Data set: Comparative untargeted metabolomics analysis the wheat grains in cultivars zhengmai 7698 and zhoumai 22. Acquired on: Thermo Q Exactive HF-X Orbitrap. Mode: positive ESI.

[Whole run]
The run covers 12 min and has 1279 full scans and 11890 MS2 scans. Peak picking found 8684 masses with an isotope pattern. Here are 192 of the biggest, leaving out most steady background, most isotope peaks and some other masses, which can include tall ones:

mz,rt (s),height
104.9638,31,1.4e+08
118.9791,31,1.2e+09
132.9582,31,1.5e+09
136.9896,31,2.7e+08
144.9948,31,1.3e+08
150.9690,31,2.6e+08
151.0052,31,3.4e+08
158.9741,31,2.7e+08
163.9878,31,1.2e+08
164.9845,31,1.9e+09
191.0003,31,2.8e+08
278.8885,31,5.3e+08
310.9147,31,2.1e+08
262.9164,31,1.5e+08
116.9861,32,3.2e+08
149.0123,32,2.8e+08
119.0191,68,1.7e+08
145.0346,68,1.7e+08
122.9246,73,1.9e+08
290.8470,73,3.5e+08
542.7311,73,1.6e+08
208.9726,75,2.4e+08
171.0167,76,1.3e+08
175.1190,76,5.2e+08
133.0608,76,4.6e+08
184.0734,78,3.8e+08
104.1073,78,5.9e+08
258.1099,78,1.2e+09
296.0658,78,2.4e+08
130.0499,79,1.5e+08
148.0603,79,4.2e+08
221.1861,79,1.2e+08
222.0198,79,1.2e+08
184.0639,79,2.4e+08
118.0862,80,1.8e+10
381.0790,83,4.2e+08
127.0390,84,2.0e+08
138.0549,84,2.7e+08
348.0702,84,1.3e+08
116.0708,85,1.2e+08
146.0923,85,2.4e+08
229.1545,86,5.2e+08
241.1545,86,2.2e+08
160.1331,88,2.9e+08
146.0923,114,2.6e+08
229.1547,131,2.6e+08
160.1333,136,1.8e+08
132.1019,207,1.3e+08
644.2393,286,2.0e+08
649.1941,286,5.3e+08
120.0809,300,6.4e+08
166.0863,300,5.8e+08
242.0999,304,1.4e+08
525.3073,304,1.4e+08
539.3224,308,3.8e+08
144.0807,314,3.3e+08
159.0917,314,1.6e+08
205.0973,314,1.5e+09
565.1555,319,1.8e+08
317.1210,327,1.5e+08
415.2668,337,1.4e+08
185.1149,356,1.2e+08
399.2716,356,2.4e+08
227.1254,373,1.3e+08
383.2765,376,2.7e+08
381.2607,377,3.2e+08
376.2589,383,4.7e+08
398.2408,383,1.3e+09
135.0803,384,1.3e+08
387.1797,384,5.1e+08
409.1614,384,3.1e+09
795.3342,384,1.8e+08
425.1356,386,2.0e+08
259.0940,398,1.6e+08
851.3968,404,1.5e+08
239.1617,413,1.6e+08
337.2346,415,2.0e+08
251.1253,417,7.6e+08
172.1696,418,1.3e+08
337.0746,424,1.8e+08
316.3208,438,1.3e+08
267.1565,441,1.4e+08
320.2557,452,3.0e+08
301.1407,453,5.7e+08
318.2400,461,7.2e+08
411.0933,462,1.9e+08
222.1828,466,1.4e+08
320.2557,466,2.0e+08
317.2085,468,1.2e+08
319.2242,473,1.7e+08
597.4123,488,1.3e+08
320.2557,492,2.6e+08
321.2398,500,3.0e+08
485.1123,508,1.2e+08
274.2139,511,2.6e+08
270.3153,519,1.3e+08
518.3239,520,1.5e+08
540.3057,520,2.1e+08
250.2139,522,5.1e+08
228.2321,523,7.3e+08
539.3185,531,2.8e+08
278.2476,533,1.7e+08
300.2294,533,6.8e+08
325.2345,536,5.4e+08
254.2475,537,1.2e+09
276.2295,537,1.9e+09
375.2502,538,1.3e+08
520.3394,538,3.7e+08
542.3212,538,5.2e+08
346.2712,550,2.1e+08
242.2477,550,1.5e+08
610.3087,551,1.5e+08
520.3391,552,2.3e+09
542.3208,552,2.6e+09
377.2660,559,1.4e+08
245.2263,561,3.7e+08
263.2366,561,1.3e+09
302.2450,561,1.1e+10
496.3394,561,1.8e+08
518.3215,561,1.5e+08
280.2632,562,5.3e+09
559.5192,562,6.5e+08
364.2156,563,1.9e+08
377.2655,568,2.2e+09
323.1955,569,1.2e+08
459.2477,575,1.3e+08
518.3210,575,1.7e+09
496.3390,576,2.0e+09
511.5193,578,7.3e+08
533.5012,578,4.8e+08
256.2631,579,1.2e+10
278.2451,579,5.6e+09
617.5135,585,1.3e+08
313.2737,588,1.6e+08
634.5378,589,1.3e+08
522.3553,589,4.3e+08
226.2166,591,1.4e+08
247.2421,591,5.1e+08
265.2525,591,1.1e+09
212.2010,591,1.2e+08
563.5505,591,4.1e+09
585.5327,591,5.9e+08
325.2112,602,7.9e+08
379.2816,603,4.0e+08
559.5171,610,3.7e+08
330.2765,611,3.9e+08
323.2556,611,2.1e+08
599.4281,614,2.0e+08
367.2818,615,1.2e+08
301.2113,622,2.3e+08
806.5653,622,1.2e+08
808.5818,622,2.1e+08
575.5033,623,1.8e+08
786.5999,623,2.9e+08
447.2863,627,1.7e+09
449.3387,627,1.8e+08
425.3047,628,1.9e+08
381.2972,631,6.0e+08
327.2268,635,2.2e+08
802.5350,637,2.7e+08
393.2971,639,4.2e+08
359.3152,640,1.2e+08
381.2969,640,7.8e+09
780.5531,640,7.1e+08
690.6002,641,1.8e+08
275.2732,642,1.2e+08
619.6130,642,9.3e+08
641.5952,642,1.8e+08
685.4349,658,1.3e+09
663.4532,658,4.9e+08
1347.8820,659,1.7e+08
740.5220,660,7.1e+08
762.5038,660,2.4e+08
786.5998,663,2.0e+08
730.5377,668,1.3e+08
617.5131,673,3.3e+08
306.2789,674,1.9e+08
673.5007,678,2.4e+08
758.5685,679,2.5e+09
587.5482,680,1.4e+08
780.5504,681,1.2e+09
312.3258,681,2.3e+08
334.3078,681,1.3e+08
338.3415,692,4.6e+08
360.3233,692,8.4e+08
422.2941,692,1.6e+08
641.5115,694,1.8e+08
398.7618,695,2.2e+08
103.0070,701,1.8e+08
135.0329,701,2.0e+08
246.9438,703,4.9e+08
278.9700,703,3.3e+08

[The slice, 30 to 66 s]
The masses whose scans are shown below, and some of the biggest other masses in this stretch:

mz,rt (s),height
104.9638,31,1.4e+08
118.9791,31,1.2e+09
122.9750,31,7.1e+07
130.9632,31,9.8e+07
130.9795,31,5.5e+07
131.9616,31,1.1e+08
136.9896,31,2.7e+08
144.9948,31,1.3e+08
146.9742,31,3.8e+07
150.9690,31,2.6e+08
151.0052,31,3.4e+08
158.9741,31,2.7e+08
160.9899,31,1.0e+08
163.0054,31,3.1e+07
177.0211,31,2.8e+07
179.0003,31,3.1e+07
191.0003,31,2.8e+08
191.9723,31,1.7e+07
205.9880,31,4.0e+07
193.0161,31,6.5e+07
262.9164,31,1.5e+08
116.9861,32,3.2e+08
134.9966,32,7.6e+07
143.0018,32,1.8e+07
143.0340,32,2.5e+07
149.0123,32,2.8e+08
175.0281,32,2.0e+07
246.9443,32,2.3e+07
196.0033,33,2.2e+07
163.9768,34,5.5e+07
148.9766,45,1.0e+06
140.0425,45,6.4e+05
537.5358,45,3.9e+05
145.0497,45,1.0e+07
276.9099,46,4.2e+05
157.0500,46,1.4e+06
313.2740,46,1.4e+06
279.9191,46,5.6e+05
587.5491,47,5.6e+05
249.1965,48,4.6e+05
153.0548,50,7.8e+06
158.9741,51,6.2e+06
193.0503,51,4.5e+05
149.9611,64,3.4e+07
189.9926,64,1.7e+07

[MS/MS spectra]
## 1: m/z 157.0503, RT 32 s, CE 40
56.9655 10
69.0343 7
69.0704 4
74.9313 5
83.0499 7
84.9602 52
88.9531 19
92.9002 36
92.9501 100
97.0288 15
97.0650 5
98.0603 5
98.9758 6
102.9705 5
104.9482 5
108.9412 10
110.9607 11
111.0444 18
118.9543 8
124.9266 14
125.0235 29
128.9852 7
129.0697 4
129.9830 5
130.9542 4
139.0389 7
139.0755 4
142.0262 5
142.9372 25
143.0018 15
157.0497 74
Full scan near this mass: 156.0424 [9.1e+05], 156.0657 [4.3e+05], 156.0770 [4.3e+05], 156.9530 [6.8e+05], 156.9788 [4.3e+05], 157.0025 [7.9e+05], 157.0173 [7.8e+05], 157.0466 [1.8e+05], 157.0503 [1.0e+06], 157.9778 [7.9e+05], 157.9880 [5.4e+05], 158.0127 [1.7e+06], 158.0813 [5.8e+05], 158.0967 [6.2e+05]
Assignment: Best ion formula, uncertain: C7H9O4+. This scan alone may not settle the call. Some main peaks are unassigned, so the spectrum may be mixed. The spectrum may be mixed.

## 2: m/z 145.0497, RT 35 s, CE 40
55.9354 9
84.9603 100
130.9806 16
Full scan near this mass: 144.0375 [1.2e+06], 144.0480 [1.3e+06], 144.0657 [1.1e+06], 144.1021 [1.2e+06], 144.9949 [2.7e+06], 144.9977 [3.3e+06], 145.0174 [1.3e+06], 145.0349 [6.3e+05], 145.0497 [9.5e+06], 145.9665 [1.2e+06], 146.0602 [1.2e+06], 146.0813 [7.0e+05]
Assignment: Best ion formula, uncertain: C6H9O4+. Some main peaks are unassigned, so the spectrum may be mixed. The spectrum may be mixed.

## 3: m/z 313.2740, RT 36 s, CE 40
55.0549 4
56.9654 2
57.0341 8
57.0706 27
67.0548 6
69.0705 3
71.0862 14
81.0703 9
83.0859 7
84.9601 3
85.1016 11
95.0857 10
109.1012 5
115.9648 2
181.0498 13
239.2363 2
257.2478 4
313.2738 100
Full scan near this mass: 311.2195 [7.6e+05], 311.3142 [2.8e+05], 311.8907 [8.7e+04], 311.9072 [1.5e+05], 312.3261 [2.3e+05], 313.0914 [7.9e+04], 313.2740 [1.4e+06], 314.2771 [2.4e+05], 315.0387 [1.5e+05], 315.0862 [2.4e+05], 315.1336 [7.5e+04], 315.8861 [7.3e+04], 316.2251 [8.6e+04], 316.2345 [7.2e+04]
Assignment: Likely the lipid MG 16:0 (C19H38O4, [M+H-H2O]+).

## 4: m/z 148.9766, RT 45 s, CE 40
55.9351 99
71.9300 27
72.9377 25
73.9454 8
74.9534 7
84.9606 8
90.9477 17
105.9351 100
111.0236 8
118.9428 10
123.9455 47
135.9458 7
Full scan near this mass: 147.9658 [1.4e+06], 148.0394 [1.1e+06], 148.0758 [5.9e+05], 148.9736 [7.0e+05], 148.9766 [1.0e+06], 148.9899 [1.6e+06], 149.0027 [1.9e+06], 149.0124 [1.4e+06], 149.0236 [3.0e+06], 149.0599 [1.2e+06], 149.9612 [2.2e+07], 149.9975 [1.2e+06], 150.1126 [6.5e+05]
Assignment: Reads as inorganic or metal-containing ion. The spectrum may be mixed.

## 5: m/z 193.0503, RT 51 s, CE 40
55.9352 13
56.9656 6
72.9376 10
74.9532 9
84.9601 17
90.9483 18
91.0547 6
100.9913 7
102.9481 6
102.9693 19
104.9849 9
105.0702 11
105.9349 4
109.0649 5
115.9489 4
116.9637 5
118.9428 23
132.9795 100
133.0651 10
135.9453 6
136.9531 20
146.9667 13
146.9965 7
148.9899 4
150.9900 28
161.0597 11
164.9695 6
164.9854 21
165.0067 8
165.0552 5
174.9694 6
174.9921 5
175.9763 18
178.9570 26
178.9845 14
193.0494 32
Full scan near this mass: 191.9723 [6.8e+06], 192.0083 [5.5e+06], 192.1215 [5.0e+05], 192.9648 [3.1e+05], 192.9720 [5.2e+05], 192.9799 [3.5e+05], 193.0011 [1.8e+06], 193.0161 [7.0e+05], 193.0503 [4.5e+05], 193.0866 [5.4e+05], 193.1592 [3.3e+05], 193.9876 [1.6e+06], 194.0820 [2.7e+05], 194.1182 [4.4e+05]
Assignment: Likely calcium adduct ion: CaC5H12N3ONa+. The spectrum may be mixed.

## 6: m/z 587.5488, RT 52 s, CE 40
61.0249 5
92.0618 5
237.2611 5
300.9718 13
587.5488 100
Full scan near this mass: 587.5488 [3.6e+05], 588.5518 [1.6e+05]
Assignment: Best ion formula, uncertain: C36H72N2NaO2+. This ion alone may not settle the call.

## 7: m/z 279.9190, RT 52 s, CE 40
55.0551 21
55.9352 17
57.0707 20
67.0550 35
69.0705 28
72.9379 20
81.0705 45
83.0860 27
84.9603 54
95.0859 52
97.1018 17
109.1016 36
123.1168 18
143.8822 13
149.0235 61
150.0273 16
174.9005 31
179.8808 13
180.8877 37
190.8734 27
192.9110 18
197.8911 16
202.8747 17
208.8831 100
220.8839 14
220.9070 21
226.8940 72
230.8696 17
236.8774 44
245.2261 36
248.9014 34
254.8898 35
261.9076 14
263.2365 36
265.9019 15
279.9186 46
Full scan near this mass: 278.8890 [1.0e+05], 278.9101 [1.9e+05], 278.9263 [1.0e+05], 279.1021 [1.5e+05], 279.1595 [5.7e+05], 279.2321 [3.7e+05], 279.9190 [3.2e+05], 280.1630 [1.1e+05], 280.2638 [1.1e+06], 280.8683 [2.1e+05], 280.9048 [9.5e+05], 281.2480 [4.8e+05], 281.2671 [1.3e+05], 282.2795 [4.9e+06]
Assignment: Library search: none. No confident formula. Low-mass fragments fit 69.0705 C5H9+, 67.0550 C5H7+, 57.0707 C4H9+, 55.0551 C4H7+. The spectrum may be mixed.

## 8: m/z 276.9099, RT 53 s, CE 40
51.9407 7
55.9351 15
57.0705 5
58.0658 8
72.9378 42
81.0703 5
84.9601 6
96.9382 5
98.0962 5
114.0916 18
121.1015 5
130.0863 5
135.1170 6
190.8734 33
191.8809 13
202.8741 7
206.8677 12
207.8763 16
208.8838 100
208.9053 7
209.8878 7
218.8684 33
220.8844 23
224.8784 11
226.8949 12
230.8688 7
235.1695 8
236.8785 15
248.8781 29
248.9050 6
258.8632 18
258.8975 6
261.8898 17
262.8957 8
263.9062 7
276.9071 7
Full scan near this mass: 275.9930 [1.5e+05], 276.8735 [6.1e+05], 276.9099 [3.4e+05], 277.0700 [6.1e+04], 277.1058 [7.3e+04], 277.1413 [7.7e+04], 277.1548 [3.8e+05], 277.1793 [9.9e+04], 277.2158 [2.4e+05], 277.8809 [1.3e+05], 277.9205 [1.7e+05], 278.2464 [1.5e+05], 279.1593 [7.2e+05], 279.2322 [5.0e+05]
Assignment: Reads as inorganic or metal-containing ion. The spectrum may be mixed.

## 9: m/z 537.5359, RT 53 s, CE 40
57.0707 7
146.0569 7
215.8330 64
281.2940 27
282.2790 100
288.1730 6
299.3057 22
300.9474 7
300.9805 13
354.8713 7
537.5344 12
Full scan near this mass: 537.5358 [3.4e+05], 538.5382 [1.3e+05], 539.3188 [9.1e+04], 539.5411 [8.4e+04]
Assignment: [M+H]+ of C34H68N2O2; a weak lead is N-[2-(hexadecanoylamino)ethyl]hexadecanamide, CCCCCCCCCCCCCCCC(=O)NCCNC(=O)CCCCCCCCCCCCCCC or something close to it. Likely class: Fatty Acyls.

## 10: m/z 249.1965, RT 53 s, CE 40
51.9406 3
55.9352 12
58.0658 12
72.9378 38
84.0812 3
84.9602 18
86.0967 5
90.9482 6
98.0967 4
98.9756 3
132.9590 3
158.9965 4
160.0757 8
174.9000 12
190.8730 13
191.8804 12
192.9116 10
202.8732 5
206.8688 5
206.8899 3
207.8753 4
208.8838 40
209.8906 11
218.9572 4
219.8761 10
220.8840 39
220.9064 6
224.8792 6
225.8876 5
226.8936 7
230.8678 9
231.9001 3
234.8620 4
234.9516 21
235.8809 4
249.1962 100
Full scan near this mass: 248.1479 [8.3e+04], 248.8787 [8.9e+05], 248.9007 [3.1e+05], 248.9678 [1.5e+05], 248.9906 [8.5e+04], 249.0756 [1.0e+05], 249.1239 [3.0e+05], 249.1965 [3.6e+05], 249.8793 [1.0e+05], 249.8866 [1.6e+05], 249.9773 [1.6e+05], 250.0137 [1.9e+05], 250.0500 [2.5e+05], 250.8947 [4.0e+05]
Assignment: Reads as inorganic or metal-containing ion. The spectrum may be mixed.

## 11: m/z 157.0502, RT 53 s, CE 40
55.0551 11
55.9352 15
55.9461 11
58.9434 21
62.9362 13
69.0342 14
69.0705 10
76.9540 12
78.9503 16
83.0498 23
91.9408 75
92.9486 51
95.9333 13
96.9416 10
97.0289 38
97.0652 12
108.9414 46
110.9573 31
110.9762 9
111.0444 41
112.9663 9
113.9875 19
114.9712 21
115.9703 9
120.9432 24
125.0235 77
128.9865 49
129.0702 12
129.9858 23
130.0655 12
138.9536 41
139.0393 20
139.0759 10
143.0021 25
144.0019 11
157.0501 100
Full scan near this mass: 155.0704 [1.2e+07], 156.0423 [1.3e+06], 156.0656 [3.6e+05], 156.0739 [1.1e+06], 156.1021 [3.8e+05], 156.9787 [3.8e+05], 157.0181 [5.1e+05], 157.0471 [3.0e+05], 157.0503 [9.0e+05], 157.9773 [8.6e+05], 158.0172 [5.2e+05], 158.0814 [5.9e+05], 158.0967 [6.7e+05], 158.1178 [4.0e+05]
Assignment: Best ion formula, uncertain: C7H9O4+. This scan alone may not settle the call. Some main peaks are unassigned, so the spectrum may be mixed. The spectrum may be mixed.

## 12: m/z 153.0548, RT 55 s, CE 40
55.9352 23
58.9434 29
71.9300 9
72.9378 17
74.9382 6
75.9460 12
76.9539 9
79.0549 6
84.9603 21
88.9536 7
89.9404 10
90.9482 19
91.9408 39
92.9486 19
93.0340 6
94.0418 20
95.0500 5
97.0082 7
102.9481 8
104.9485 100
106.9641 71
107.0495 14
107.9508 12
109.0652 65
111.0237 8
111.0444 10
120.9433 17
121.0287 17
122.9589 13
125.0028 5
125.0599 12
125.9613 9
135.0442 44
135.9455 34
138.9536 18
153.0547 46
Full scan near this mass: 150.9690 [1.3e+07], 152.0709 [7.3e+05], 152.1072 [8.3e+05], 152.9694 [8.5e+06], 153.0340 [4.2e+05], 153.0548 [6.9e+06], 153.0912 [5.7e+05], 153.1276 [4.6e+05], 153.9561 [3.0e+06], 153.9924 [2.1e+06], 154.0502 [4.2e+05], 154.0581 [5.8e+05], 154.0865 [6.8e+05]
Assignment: Ion C8H9O3+, likely [M+H]+ of C8H8O3; structure open. Some main peaks are unassigned, so the spectrum may be mixed. The spectrum may be mixed.

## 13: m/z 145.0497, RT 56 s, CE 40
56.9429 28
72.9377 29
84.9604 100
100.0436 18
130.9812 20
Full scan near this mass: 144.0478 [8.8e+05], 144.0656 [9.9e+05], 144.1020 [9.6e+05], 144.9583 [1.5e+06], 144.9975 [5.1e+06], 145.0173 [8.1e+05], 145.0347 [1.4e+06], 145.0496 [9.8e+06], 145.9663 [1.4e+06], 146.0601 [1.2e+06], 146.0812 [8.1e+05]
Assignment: Best ion formula, uncertain: C6H9O4+. Some main peaks are unassigned, so the spectrum may be mixed. The spectrum may be mixed.

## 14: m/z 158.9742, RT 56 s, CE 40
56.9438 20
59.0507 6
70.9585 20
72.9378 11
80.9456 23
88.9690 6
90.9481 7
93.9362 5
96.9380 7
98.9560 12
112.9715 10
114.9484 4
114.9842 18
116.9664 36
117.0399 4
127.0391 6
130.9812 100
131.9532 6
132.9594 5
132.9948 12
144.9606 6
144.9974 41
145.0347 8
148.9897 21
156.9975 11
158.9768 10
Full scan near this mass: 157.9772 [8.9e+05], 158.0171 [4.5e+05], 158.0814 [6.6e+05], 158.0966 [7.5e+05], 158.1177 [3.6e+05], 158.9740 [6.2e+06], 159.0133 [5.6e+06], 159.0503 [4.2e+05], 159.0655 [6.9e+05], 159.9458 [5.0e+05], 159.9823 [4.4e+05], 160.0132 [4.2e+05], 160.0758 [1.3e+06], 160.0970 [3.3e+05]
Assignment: Reads as inorganic or metal-containing ion. The spectrum may be mixed.

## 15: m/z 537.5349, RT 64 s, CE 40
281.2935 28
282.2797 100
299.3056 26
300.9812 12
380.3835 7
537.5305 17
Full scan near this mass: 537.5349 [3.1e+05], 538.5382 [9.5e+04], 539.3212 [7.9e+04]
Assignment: [M+H]+ of C34H68N2O2; a weak lead is N-[2-(hexadecanoylamino)ethyl]hexadecanamide, CCCCCCCCCCCCCCCC(=O)NCCNC(=O)CCCCCCCCCCCCCCC or something close to it. Likely class: Fatty Acyls.
Structure candidates for C34H68N2O2 [M+H]+, most likely first:
N-[2-(hexadecanoylamino)ethyl]hexadecanamide, CCCCCCCCCCCCCCCC(=O)NCCNC(=O)CCCCCCCCCCCCCCC (43%)
not listed (57%)

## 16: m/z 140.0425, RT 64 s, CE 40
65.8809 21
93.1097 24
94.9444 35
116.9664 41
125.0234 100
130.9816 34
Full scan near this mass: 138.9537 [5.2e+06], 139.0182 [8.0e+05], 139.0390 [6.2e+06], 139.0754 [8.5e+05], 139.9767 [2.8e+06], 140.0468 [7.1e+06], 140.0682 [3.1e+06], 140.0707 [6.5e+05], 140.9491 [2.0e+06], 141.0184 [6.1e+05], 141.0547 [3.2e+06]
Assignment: Best ion formula, uncertain: C7H7O3+. What was isolated is the M+1 isotope of that ion. The spectrum may be mixed.

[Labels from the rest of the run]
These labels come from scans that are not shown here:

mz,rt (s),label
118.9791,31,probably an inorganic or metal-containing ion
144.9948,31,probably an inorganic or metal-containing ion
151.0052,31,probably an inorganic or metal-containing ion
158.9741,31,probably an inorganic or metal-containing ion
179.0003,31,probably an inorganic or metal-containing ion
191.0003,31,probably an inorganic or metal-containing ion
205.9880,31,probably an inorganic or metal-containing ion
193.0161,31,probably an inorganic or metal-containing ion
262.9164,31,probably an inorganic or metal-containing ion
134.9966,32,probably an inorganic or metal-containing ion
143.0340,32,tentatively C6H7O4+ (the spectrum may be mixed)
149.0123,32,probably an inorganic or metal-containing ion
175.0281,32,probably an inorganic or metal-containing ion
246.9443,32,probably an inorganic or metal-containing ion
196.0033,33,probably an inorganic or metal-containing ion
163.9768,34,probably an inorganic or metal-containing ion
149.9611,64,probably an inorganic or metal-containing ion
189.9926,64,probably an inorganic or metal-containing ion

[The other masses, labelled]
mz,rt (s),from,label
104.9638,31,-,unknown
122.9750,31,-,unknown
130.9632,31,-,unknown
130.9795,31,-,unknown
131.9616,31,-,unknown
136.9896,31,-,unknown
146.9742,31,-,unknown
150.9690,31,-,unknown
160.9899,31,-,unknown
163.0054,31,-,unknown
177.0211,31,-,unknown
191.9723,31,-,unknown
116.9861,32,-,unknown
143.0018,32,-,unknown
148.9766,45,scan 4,probably an inorganic or metal-containing ion
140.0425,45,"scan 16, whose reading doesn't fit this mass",unknown
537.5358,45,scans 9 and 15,"tentatively N-[2-(hexadecanoylamino)ethyl]hexadecanamide or an isomer, C34H68N2O2 [M+H]+, usually a lab contaminant"
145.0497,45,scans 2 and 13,tentatively C6H9O4+ (the spectrum may be mixed)
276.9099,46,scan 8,probably an inorganic or metal-containing ion
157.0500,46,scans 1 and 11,tentatively C7H9O4+ (the spectrum may be mixed)
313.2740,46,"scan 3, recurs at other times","likely MG 16:0, C19H38O4 [M+H-H2O]+ (perhaps background, or a peak's tail)"
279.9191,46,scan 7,unknown
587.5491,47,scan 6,tentatively C36H72N2NaO2+
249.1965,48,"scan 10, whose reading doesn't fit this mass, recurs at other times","unknown (perhaps background, or a peak's tail)"
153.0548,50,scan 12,probably C8H8O3 [M+H]+ (the spectrum may be mixed)
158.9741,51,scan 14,probably an inorganic or metal-containing ion
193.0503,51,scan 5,probably a calcium adduct ion